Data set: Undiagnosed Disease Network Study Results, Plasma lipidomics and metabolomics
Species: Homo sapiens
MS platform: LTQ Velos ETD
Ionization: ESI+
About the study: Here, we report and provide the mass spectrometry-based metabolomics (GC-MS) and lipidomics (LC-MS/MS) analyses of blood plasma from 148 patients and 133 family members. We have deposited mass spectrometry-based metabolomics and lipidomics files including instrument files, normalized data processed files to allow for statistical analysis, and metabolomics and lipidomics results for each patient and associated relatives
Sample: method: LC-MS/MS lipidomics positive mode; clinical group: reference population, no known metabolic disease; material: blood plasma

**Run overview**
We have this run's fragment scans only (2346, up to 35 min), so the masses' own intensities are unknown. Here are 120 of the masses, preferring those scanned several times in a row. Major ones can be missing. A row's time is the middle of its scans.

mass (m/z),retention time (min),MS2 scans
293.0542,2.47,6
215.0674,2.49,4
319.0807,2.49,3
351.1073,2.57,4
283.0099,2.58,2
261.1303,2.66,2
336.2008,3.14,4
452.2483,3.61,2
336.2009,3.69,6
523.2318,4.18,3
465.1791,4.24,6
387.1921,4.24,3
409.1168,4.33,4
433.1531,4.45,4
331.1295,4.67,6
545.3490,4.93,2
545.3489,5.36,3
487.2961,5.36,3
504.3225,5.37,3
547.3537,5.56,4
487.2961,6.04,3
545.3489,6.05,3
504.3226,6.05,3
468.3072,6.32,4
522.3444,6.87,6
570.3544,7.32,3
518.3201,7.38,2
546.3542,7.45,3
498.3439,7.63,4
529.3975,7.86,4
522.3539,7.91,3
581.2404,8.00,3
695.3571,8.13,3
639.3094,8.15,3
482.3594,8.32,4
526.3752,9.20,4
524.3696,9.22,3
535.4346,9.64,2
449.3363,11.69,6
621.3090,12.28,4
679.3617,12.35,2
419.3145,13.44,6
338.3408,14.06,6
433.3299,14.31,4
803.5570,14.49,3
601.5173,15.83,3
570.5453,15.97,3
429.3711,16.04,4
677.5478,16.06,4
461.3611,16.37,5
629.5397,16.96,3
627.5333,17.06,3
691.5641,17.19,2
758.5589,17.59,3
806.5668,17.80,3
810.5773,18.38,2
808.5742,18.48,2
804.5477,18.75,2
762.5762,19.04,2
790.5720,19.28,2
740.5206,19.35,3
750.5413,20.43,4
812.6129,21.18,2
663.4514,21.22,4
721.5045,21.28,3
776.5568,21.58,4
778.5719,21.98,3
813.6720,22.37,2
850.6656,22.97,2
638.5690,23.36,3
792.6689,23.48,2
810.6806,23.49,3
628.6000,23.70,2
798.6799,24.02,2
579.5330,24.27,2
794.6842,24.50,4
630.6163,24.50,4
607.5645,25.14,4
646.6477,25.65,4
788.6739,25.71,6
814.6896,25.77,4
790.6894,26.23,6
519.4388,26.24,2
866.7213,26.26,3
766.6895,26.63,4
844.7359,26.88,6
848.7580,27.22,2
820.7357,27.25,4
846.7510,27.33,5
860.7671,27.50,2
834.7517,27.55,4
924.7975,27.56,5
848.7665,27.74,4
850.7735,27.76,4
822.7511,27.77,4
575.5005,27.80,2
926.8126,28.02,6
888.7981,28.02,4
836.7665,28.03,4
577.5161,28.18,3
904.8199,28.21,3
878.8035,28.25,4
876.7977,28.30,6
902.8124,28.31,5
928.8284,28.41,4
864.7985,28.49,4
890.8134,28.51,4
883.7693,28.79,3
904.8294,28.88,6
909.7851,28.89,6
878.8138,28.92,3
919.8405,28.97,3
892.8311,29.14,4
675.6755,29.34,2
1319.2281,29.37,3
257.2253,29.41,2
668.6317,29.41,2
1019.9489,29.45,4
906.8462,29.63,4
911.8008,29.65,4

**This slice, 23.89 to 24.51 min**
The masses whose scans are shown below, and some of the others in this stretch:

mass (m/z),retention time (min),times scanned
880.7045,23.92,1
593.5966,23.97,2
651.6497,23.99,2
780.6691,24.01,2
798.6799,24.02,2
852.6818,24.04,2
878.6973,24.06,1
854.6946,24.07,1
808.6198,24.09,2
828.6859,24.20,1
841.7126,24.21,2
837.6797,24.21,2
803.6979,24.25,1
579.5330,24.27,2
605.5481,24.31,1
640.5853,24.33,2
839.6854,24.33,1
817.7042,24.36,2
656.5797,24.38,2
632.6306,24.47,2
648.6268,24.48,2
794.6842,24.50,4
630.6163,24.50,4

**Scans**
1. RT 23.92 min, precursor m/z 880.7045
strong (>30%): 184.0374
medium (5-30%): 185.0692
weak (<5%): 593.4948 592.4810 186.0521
Tentatively the lipid PC O-44:5 (C52H96NO7P, [M+H]+). The selected precursor is its M+2 isotope peak. (p = 0.54)

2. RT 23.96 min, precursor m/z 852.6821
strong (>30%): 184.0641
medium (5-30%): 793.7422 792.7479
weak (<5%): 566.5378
Ion formula probably C50H95NO7P+. A better scan would help confirm this. (p = 0.79)

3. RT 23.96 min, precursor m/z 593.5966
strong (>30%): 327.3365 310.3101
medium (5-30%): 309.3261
[M+H]+ of C38H76N2O2; probably CCCCCCCCCCCCCCCCCC(=O)NCCNC(=O)CCCCCCCCCCCCCCCCC or a near isomer. (p = 0.75). Class: Fatty Acyls.
Peak formulas, by exact mass: 309.3261 C20H41N2+; 310.3101 C20H40NO+; 327.3365 C20H43N2O+

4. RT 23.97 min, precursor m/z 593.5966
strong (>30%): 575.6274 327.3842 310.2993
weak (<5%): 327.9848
Ion formula probably C38H77N2O2+. A better scan would help confirm this.

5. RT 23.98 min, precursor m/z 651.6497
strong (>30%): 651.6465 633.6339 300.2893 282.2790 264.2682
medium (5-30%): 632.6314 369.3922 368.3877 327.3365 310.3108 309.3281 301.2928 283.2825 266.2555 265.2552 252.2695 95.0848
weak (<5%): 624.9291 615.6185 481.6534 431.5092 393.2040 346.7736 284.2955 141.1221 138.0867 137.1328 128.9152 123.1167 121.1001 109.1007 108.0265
Likely inorganic or metal-containing ion. A better scan would help confirm this. (p = 0.78)

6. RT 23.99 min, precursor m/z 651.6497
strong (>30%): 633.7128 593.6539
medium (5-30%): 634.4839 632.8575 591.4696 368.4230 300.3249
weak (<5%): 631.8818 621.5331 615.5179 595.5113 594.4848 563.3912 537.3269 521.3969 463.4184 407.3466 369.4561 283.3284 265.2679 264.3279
Likely inorganic or metal-containing ion. A better scan would help confirm this. (p = 0.78)

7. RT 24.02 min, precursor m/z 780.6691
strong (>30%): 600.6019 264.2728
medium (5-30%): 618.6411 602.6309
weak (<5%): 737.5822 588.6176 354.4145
Ion formula probably C47H90NO7+. This ion alone may not settle the call.

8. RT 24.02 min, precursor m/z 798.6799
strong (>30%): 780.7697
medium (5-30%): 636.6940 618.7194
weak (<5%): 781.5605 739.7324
Ion formula C47H92NO8+; adduct and structure open. A better scan would help confirm this. Some main peaks are unassigned, so the spectrum may be mixed.

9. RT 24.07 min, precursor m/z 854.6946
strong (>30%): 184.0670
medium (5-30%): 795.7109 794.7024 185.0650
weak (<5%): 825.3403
Ion formula probably C50H97NO7P+. A better scan would help confirm this. Some main peaks are unassigned, so the spectrum may be mixed.

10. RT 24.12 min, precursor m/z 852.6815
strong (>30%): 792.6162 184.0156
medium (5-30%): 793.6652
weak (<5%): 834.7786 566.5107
Probably PC O-42:4, C50H94NO7P, as [M+H]+. A better scan would help confirm this. (p = 0.73).
Peak formulas, by exact mass: 184.0156 C7H7NO3P+

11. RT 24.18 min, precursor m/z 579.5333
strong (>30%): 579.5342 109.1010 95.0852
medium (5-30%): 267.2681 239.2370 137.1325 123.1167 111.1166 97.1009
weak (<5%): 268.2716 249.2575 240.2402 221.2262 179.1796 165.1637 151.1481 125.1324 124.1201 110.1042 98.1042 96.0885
Ion formula probably C37H71O4+.
Peak formulas, by exact mass: 95.0852 C7H11+; 97.1009 C7H13+; 109.1010 C8H13+; 111.1166 C8H15+; 123.1167 C9H15+; 125.1324 C9H17+; 137.1325 C10H17+; 151.1481 C11H19+; 165.1637 C12H21+; 221.2262 C16H29+; 239.2370 C16H31O+; 249.2575 C18H33+; 267.2681 C18H35O+; 579.5342 C37H71O4+ precursor

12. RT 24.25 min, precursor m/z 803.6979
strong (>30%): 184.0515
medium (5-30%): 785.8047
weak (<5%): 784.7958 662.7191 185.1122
Tentatively the lipid SM 41:0;O2 (C46H95N2O6P, [M+H]+). (p = 0.59)

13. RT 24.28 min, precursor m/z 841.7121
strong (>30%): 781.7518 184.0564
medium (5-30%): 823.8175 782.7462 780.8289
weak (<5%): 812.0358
Ion formula probably C49H98N2O6P+. A better scan would help confirm this. Some main peaks are unassigned, so the spectrum may be mixed.

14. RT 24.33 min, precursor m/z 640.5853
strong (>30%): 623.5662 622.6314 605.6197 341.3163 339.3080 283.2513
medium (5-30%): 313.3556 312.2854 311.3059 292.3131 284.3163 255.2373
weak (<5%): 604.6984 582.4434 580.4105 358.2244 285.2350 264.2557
Ion formula probably C39H78NO5+.

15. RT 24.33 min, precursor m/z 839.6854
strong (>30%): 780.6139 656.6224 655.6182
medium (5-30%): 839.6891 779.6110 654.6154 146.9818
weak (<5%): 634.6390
Ion formula probably C47H95N2NaO6P+. The selected precursor is its M+2 isotope peak. (p = 0.77)

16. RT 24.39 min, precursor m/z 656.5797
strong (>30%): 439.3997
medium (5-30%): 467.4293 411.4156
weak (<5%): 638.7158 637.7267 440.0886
Ion formula C39H78NO6+; adduct and structure open. (p = 0.91) Class: Glycerolipids. A better scan would help confirm this.

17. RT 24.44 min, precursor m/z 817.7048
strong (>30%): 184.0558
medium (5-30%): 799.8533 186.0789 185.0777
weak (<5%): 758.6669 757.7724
Ion formula probably C47H96N2O6P+. The selected precursor is its M+2 isotope peak.

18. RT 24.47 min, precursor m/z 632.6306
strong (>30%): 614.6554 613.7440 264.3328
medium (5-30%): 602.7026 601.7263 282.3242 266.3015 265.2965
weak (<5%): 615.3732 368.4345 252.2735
Likely inorganic or metal-containing ion. A better scan would help confirm this. (p = 0.78)

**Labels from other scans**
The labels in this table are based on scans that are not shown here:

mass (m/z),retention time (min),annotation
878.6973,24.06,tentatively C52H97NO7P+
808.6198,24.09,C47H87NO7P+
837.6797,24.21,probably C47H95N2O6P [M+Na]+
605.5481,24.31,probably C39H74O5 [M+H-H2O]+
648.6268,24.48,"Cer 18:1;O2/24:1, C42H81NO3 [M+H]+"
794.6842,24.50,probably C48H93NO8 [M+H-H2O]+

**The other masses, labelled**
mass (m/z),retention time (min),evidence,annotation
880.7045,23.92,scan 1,perhaps an isotope peak of C52H97NO7P+
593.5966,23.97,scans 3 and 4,"likely CCCCCCCCCCCCCCCCCC(=O)NCCNC(=O)CCCCCCCCCCCCCCCCC or an isomer, C38H76N2O2 [M+H]+, usually a lab contaminant"
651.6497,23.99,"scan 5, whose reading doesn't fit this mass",unlabelled
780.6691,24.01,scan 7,tentatively C47H90NO7+
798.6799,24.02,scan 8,probably C47H92NO8+ (the spectrum may be mixed)
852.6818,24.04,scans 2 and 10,"likely PC O-42:4, C50H94NO7P [M+H]+"
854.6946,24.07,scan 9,tentatively C50H97NO7P+ (the spectrum may be mixed)
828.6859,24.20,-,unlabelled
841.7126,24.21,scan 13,tentatively C49H98N2O6P+ (the spectrum may be mixed)
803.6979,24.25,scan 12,"tentatively SM 41:0;O2, C46H95N2O6P [M+H]+"
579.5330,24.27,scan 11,tentatively C37H71O4+
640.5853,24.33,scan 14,tentatively C39H78NO5+
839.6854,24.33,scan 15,perhaps an isotope peak of C47H95N2NaO6P+
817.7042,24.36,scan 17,perhaps an isotope peak of C47H96N2O6P+
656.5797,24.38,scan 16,probably C39H78NO6+
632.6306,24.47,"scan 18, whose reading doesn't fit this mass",unlabelled
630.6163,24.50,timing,probably [M+H-H2O]+ of the molecule that gives 648.6268 (Cer 18:1;O2/24:1)

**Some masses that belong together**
- At 24.48 min, 2 masses probably come from one molecule, Cer 18:1;O2/24:1 (C42H81NO3): 648.6268 [M+H]+ and 630.6163 [M+H-H2O]+.